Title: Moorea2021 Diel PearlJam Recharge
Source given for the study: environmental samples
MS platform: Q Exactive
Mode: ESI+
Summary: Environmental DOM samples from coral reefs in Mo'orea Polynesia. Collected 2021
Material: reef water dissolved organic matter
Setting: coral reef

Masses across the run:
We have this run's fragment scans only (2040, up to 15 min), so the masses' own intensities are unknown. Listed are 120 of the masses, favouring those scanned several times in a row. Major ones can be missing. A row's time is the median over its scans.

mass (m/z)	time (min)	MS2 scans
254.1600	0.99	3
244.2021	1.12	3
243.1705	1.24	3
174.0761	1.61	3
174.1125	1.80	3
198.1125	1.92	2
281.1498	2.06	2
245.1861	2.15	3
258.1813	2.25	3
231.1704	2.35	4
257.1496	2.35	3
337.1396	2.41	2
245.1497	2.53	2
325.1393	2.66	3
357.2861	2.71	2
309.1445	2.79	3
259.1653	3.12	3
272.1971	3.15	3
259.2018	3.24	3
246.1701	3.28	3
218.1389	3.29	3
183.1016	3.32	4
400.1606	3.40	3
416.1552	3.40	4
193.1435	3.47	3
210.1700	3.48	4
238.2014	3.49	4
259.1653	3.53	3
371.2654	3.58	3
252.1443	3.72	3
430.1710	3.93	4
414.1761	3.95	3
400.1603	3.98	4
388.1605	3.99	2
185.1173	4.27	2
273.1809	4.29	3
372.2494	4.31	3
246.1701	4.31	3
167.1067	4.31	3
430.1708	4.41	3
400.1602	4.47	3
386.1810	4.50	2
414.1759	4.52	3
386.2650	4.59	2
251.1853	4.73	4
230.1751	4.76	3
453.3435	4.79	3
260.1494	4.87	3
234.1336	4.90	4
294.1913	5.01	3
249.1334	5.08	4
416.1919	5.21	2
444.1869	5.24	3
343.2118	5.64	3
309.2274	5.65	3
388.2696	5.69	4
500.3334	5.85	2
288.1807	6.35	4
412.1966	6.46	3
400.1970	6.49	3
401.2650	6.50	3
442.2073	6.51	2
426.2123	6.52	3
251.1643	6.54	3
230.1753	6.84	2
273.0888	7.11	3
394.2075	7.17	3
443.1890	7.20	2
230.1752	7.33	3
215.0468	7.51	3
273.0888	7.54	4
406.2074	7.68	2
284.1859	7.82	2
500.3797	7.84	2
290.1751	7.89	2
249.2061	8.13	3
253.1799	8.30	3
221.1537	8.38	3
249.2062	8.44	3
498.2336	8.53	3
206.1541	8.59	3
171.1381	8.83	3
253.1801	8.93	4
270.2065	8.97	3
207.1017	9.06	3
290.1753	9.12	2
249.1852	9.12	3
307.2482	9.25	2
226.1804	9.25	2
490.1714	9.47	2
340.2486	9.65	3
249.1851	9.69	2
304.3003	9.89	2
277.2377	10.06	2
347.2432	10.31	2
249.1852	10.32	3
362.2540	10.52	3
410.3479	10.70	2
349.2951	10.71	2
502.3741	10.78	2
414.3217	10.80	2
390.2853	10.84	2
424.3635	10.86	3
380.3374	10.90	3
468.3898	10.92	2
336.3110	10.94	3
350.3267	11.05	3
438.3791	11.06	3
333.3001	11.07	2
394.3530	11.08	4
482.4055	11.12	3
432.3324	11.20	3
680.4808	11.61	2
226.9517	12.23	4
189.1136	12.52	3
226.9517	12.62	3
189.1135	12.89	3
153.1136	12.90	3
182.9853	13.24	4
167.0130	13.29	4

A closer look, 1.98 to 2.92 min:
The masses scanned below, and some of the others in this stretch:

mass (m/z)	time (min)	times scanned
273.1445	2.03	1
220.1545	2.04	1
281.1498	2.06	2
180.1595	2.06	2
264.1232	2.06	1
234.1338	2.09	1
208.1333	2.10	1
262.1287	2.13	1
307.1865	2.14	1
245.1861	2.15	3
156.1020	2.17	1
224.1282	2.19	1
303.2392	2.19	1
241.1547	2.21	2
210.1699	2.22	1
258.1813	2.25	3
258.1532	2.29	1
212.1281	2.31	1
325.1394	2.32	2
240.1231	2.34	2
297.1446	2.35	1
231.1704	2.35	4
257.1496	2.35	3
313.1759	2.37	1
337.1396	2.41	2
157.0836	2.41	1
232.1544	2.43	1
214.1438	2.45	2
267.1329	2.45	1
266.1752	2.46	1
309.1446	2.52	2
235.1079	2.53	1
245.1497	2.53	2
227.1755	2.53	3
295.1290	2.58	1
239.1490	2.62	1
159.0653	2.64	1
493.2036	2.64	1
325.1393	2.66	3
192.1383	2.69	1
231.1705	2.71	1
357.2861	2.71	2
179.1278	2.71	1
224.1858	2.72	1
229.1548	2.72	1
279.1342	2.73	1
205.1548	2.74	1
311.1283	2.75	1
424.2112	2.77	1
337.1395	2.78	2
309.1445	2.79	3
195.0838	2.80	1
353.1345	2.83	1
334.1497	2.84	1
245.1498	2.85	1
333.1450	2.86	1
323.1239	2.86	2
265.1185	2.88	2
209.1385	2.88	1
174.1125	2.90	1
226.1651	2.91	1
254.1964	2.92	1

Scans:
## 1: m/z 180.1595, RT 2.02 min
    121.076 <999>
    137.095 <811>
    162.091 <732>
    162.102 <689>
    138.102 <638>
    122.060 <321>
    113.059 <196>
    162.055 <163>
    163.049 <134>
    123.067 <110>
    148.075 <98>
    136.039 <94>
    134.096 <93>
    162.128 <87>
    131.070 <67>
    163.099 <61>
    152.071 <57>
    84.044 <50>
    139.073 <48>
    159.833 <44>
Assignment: No confident match or formula.

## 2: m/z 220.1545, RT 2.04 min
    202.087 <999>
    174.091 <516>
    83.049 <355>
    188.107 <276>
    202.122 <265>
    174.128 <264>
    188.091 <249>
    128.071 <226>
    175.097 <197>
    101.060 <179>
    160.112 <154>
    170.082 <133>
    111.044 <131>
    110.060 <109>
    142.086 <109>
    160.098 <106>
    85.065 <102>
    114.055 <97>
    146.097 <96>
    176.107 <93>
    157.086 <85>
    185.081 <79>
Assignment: Ion formula C10H22NO4+; adduct and structure open. This ion alone may not settle the call.

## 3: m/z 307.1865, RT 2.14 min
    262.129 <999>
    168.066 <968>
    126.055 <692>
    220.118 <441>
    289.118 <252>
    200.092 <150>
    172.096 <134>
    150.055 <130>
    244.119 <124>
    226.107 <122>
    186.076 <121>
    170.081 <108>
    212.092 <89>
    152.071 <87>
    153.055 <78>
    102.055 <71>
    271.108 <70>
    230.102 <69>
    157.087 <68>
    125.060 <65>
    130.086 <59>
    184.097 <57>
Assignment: Precursor loses C2H7N to 262.129. Small ions: 130.086 C6H12NO2+, 125.060 C7H9O2+, 102.055 C4H8NO2+.

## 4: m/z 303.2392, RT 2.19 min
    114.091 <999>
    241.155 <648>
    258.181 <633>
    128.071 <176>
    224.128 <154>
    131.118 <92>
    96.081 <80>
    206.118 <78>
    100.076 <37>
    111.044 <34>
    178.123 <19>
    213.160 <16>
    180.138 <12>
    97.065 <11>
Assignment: Precursor loses C2H7N to 258.181. Formula candidates: C14H31N4O3+, score 0.52. The first would be C14H30N4O3 as [M+H]+. Under C14H31N4O3+: peaks explained: 258.181 C12H24N3O3+, 131.118 C6H15N2O+, 128.071 C6H10NO2+, 114.091 C6H12NO+, 96.081 C6H10N+.

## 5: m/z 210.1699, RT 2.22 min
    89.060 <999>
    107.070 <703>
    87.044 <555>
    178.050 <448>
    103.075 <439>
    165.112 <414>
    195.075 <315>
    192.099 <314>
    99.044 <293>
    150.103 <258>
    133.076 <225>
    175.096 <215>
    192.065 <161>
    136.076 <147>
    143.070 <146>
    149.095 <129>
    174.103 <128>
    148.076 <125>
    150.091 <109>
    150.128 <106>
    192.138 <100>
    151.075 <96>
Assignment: Precursor loses C2H7N to 165.112. Small ions: 165.112 C7H17O4+, 150.103 C8H12N3+, 107.070 C4H11O3+.

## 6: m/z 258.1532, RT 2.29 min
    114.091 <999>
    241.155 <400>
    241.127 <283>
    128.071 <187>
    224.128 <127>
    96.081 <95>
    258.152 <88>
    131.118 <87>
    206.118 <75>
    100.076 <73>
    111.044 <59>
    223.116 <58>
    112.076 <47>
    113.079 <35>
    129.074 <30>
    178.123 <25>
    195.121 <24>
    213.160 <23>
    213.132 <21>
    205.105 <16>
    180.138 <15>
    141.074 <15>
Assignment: Tentative composition C12H21N2O4+. What was isolated is the M+1 isotope of that ion. Estimated probability 0.50.

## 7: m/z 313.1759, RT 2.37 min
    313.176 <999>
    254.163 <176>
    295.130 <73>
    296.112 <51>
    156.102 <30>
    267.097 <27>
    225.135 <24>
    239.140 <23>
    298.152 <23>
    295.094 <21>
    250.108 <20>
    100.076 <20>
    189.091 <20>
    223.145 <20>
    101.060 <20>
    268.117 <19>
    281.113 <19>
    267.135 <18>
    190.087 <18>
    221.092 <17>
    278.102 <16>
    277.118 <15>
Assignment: Tentative composition C15H25N2O5+. Estimated probability 0.75.
Fragment ions: 313.176 C15H25N2O5+ precursor; 298.152 C14H22N2O5+•; 268.117 C13H18NO5+; 267.135 C13H19N2O4+; 254.163 C13H22N2O3+•; 250.108 C13H16NO4+; 239.140 C12H19N2O3+; 225.135 C12H19NO3+•; 223.145 C12H19N2O2+; 189.091 C12H13O2+; 156.102 C8H14NO2+; 101.060 C5H9O2+; 100.076 C5H10NO+

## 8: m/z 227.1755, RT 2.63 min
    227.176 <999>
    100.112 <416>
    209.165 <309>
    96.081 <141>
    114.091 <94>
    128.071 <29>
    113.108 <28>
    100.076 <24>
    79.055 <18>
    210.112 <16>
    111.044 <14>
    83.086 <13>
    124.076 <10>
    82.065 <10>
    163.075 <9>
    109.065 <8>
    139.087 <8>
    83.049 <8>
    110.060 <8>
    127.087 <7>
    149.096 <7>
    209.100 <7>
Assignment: Ion formula C12H23N2O2+; adduct and structure open. Estimated probability 0.99.
Fragment ions: 227.176 C12H23N2O2+ precursor; 209.165 C12H21N2O+; 128.071 C6H10NO2+; 114.091 C6H12NO+; 113.108 C6H13N2+; 100.112 C6H14N+; 100.076 C5H10NO+; 96.081 C6H10N+; 79.055 C6H7+

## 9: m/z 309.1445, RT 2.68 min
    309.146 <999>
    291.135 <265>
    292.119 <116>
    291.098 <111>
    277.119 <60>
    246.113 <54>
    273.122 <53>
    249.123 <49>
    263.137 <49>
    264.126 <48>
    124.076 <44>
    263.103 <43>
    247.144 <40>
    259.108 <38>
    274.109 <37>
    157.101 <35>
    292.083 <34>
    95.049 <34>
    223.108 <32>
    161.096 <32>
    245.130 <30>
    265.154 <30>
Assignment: Ion formula C15H21N2O5+; adduct and structure open. Estimated probability 1.00.
Fragment ions: 309.146 C15H21N2O5+ precursor; 291.135 C15H19N2O4+; 277.119 C14H17N2O4+; 265.154 C14H21N2O3+; 263.103 C13H15N2O4+; 259.108 C14H15N2O3+; 249.123 C13H17N2O3+; 247.144 C14H19N2O2+; 246.113 C14H16NO3+; 223.108 C11H15N2O3+; 161.096 C11H13O+; 157.101 C12H13+; 124.076 C7H10NO+; 95.049 C6H7O+

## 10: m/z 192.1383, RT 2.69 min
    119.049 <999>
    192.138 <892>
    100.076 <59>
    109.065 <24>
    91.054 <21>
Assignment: Ion formula C12H18NO+; adduct and structure open. Estimated probability 1.00.
Fragment ions: 192.138 C12H18NO+ precursor; 119.049 C8H7O+; 100.076 C5H10NO+

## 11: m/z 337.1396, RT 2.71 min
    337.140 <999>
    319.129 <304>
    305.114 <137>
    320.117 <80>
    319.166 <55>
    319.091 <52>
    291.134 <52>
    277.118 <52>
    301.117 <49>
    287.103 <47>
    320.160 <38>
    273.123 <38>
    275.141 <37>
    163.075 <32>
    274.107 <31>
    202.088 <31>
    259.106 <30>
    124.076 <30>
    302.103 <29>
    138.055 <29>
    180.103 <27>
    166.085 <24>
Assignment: Ion formula C16H21N2O6+; adduct and structure open. Estimated probability 0.99.
Fragment ions: 337.140 C16H21N2O6+ precursor; 319.129 C16H19N2O5+; 305.114 C15H17N2O5+; 302.103 C16H16NO5+; 291.134 C15H19N2O4+; 287.103 C15H15N2O4+; 277.118 C14H17N2O4+; 273.123 C15H17N2O3+; 180.103 C10H14NO2+; 166.085 C9H12NO2+; 163.075 C10H11O2+; 138.055 C7H8NO2+; 124.076 C7H10NO+

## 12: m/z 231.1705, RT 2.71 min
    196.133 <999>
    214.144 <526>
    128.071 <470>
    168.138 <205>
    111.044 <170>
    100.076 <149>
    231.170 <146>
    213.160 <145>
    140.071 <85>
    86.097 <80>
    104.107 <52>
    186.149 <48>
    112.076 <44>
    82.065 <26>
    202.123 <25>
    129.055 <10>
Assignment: C11H23N2O3+; most likely C11H22N2O3 as [M+H]+. No structure assigned. Estimated probability 0.71.
Fragment ions: 231.170 C11H23N2O3+ precursor; 214.144 C11H20NO3+; 213.160 C11H21N2O2+; 196.133 C11H18NO2+; 186.149 C10H20NO2+; 168.138 C10H18NO+; 128.071 C6H10NO2+; 112.076 C6H10NO+; 111.044 C6H7O2+; 104.107 C5H14NO+; 100.076 C5H10NO+; 86.097 C5H12N+
Ranked candidates for C11H22N2O3 [M+H]+: NC(=O)CCCCC(=O)NCCCCCO (in silico), p=14%; something else, p=86%

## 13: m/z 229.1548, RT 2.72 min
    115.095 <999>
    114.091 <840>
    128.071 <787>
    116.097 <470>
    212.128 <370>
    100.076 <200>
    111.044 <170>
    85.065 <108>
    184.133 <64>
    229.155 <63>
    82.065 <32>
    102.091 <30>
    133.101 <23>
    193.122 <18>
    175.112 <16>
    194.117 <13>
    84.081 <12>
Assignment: Ion formula C11H21N2O3+; adduct and structure open. This scan alone may not settle the call. Estimated probability 0.98.
Fragment ions: 229.155 C11H21N2O3+ precursor; 212.128 C11H18NO3+; 184.133 C10H18NO2+; 128.071 C6H10NO2+; 114.091 C6H12NO+; 111.044 C6H7O2+; 100.076 C5H10NO+; 85.065 C5H9O+

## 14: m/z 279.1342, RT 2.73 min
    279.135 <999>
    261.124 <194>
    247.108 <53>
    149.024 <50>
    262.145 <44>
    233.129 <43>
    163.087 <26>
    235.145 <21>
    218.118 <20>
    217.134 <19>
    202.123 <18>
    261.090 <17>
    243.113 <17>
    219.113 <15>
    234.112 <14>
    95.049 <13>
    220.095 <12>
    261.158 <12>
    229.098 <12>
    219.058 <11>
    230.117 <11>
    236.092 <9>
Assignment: Ion formula C14H19N2O4+; adduct and structure open. Estimated probability 0.90.
Fragment ions: 279.135 C14H19N2O4+ precursor; 261.124 C14H17N2O3+; 247.108 C13H15N2O3+; 243.113 C14H15N2O2+; 236.092 C12H14NO4+; 235.145 C13H19N2O2+; 234.112 C13H16NO3+; 233.129 C13H17N2O2+; 229.098 C13H13N2O2+; 219.113 C12H15N2O2+; 218.118 C13H16NO2+; 217.134 C13H17N2O+; 202.123 C13H16NO+; 163.087 C9H11N2O+; 149.024 C8H5O3+; 95.049 C6H7O+

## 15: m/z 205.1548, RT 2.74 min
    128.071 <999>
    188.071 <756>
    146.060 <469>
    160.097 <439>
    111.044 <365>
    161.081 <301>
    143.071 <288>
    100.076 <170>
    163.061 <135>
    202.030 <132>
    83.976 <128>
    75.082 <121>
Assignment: C9H21N2O3+; most likely C9H17NO3 as [M+NH4]+. No structure assigned.

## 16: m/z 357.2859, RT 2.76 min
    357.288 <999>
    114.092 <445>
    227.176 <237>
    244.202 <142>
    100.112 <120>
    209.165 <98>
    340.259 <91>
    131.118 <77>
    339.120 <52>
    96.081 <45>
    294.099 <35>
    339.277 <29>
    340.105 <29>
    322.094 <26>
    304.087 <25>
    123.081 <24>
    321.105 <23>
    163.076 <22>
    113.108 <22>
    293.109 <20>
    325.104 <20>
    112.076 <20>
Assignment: C18H37N4O3+; most likely C18H36N4O3 as [M+H]+. No structure assigned. Estimated probability 0.85.
Fragment ions: 357.288 C18H37N4O3+ precursor; 340.259 C18H34N3O3+; 244.202 C12H26N3O2+; 227.176 C12H23N2O2+; 209.165 C12H21N2O+; 163.076 C10H11O2+; 131.118 C6H15N2O+; 123.081 C8H11O+; 114.092 C6H12NO+; 113.108 C6H13N2+; 112.076 C6H10NO+; 100.112 C6H14N+; 96.081 C6H10N+

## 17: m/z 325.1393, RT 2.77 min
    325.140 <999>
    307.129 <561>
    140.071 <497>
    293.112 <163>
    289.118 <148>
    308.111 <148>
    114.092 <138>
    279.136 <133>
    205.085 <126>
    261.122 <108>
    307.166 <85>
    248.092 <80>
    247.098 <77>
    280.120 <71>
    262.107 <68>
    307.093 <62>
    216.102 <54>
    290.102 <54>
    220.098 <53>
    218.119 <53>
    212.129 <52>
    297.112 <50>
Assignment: Ion formula C15H21N2O6+; adduct and structure open. Estimated probability 0.99.
Fragment ions: 325.140 C15H21N2O6+ precursor; 307.129 C15H19N2O5+; 290.102 C15H16NO5+; 289.118 C15H17N2O4+; 262.107 C14H16NO4+; 248.092 C13H14NO4+; 220.098 C12H14NO3+; 218.119 C13H16NO2+; 216.102 C13H14NO2+; 212.129 C11H18NO3+; 205.085 C12H13O3+; 140.071 C7H10NO2+; 114.092 C6H12NO+

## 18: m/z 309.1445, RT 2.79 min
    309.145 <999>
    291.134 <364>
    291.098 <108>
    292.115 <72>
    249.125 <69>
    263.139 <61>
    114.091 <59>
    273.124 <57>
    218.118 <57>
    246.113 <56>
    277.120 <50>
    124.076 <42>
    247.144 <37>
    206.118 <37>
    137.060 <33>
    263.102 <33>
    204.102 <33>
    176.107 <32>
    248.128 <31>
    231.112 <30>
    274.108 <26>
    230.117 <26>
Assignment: Ion formula C15H21N2O5+; adduct and structure open. Estimated probability 0.99.
Fragment ions: 309.145 C15H21N2O5+ precursor; 291.134 C15H19N2O4+; 274.108 C15H16NO4+; 273.124 C15H17N2O3+; 263.139 C14H19N2O3+; 263.102 C13H15N2O4+; 248.128 C14H18NO3+; 247.144 C14H19N2O2+; 246.113 C14H16NO3+; 231.112 C13H15N2O2+; 230.117 C14H16NO2+; 218.118 C13H16NO2+; 206.118 C12H16NO2+; 204.102 C12H14NO2+; 176.107 C11H14NO+; 137.060 C8H9O2+; 124.076 C7H10NO+; 114.091 C6H12NO+

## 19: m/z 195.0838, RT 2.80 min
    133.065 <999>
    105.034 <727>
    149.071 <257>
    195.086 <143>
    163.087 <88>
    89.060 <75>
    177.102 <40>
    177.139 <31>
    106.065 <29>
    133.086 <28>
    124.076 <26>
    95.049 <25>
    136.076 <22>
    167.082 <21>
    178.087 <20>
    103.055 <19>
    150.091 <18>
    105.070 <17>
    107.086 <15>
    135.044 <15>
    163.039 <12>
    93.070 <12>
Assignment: Tentative composition C11H15OS+. This spectrum alone may not be enough to confirm it. Estimated probability 0.84.
Fragment ions: 195.086 C11H15OS+ precursor; 133.065 C9H9O+; 105.034 C7H5O+
Ranked candidates for C11H15OS [M]+: C[S+](C)CCC(=O)c1ccccc1 (in silico), p=15%; something else, p=85%

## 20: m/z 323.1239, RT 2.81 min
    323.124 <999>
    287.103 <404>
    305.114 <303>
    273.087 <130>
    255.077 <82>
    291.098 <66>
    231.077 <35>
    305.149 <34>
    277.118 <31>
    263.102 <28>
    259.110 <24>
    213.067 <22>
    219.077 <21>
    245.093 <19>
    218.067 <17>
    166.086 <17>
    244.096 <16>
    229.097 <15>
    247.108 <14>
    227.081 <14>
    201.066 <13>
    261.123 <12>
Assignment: C15H19N2O6+; most likely C15H18N2O6 as [M+H]+. No structure assigned. Estimated probability 0.90.
Fragment ions: 323.124 C15H19N2O6+ precursor; 305.114 C15H17N2O5+; 291.098 C14H15N2O5+; 287.103 C15H15N2O4+; 277.118 C14H17N2O4+; 273.087 C14H13N2O4+; 263.102 C13H15N2O4+; 255.077 C14H11N2O3+; 245.093 C13H13N2O3+; 231.077 C12H11N2O3+; 219.077 C11H11N2O3+; 218.067 C8H12NO6+; 213.067 C12H9N2O2+; 166.086 C9H12NO2+

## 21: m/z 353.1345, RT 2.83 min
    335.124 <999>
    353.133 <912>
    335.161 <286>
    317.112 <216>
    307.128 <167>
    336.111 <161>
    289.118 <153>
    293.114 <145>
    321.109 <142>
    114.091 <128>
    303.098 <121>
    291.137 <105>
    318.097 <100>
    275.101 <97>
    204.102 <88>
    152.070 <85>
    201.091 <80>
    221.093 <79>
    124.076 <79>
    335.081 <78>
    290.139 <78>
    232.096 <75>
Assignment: Ion formula C16H21N2O7+; adduct and structure open. This scan alone may not settle the call. Estimated probability 0.91.
Fragment ions: 353.133 C16H21N2O7+ precursor; 335.124 C16H19N2O6+; 321.109 C15H17N2O6+; 318.097 C16H16NO6+; 307.128 C15H19N2O5+; 303.098 C15H15N2O5+; 293.114 C14H17N2O5+; 289.118 C15H17N2O4+; 232.096 C13H14NO3+; 221.093 C11H13N2O3+; 204.102 C12H14NO2+; 201.091 C13H13O2+; 152.070 C8H10NO2+; 124.076 C7H10NO+; 114.091 C6H12NO+

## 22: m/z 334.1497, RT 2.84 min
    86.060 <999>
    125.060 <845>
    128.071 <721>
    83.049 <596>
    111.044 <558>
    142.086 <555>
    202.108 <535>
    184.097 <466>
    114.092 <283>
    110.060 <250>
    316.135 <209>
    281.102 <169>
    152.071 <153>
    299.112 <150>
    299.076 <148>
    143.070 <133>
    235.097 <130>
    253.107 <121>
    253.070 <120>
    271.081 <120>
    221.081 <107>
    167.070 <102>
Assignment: Ion formula C14H24NO8+; adduct and structure open. Estimated probability 0.91.
Fragment ions: 299.112 C14H19O7+; 281.102 C14H17O6+; 253.107 C13H17O5+; 253.070 C12H13O6+; 235.097 C13H15O4+; 221.081 C12H13O4+; 202.108 C9H16NO4+; 184.097 C9H14NO3+; 167.070 C9H11O3+; 152.071 C8H10NO2+; 143.070 C7H11O3+; 125.060 C7H9O2+; 111.044 C6H7O2+; 83.049 C5H7O+

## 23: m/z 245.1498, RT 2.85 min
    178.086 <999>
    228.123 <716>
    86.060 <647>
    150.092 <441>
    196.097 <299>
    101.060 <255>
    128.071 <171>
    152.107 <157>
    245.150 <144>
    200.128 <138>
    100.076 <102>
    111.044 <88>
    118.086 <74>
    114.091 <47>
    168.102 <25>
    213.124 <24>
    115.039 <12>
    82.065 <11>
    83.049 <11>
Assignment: Ion formula C11H21N2O4+; adduct and structure open. Estimated probability 0.99.
Fragment ions: 245.150 C11H21N2O4+ precursor; 228.123 C11H18NO4+; 200.128 C10H18NO3+; 196.097 C10H14NO3+; 178.086 C10H12NO2+; 152.107 C9H14NO+; 150.092 C9H12NO+; 128.071 C6H10NO2+; 118.086 C5H12NO2+; 114.091 C6H12NO+; 111.044 C6H7O2+; 101.060 C5H9O2+; 100.076 C5H10NO+; 86.060 C4H8NO+

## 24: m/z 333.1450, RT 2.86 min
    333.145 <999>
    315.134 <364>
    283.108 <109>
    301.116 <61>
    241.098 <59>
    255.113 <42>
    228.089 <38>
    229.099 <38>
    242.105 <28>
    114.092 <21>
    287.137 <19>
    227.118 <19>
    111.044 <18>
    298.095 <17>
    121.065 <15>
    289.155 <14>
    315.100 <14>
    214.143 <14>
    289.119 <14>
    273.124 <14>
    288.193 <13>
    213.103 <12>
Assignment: C17H21N2O5+; most likely C17H20N2O5 as [M+H]+. No structure assigned. Estimated probability 0.87.
Fragment ions: 333.145 C17H21N2O5+ precursor; 315.134 C17H19N2O4+; 283.108 C16H15N2O3+; 255.113 C15H15N2O2+; 241.098 C14H13N2O2+; 228.089 C13H12N2O2+•; 227.118 C14H15N2O+; 121.065 C8H9O+; 114.092 C6H12NO+; 111.044 C6H7O2+

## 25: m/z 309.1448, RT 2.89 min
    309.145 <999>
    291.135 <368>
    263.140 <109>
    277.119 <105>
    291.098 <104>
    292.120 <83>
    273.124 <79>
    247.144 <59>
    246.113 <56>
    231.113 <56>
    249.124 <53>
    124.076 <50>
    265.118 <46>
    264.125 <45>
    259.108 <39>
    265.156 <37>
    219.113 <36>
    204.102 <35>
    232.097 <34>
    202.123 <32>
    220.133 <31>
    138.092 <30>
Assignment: Ion formula C15H21N2O5+; adduct and structure open. Estimated probability 1.00.
Fragment ions: 309.145 C15H21N2O5+ precursor; 291.135 C15H19N2O4+; 277.119 C14H17N2O4+; 273.124 C15H17N2O3+; 265.156 C14H21N2O3+; 265.118 C13H17N2O4+; 263.140 C14H19N2O3+; 259.108 C14H15N2O3+; 249.124 C13H17N2O3+; 247.144 C14H19N2O2+; 246.113 C14H16NO3+; 232.097 C13H14NO3+; 231.113 C13H15N2O2+; 220.133 C13H18NO2+; 219.113 C12H15N2O2+; 204.102 C12H14NO2+; 202.123 C13H16NO+; 138.092 C8H12NO+; 124.076 C7H10NO+

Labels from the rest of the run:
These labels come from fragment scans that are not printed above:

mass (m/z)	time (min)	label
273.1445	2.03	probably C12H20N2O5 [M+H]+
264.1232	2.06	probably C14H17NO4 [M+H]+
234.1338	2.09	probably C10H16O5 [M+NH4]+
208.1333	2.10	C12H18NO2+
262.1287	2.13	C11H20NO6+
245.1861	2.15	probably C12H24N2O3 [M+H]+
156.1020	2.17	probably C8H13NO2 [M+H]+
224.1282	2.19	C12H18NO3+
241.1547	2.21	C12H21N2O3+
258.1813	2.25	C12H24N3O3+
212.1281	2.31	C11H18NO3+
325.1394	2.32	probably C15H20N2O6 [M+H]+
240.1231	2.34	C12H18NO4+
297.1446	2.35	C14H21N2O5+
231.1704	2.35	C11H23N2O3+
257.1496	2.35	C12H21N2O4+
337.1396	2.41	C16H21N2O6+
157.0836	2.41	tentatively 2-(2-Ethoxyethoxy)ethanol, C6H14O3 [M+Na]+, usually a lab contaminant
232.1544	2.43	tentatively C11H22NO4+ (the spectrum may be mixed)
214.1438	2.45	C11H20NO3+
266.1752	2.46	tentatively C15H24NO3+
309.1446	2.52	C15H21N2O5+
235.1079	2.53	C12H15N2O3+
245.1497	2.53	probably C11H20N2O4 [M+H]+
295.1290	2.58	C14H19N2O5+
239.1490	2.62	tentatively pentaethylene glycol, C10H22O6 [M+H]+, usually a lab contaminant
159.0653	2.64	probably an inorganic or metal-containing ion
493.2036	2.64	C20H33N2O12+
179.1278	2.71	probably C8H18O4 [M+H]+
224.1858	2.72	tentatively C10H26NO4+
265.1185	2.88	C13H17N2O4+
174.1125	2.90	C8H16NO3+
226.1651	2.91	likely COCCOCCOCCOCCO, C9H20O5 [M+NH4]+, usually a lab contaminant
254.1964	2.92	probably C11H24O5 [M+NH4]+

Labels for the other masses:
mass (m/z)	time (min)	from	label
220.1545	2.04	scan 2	probably C10H22NO4+
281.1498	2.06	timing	probably [M+NH4]+ of the molecule that gives 264.1232 (C14H17NO4)
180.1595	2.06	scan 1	unknown
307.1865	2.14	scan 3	unknown
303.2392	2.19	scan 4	unknown
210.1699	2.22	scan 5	unknown
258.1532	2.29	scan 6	perhaps an isotope peak of C12H21N2O4+
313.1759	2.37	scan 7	tentatively C15H25N2O5+
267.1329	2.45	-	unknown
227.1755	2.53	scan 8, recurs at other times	C12H23N2O2+ (perhaps background, or a peak's tail)
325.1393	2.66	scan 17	C15H21N2O6+
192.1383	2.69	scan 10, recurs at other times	C12H18NO+ (perhaps background, or a peak's tail)
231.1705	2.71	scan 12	probably C11H22N2O3 [M+H]+
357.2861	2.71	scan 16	probably C18H36N4O3 [M+H]+
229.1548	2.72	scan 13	probably C11H21N2O3+
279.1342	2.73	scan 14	C14H19N2O4+
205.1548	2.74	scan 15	probably C9H17NO3 [M+NH4]+
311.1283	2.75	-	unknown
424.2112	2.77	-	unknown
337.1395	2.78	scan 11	C16H21N2O6+
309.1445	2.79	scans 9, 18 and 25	C15H21N2O5+
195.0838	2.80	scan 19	tentatively C11H15OS+
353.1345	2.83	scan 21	probably C16H21N2O7+
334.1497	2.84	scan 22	C14H24NO8+
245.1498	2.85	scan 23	C11H21N2O4+
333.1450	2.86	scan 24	probably C17H20N2O5 [M+H]+
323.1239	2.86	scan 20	probably C15H18N2O6 [M+H]+
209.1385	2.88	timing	probably [M+H]+ of the molecule that gives 226.1651 (likely COCCOCCOCCOCCO), usually a lab contaminant

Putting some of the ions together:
- At 2.06 min, 2 masses probably come from one molecule, C14H17NO4: 264.1232 [M+H]+ and 281.1498 [M+NH4]+.
- At 2.91 min, 2 masses probably come from one molecule, likely COCCOCCOCCOCCO (C9H20O5), usually a lab contaminant: 226.1651 [M+NH4]+ and 209.1385 [M+H]+.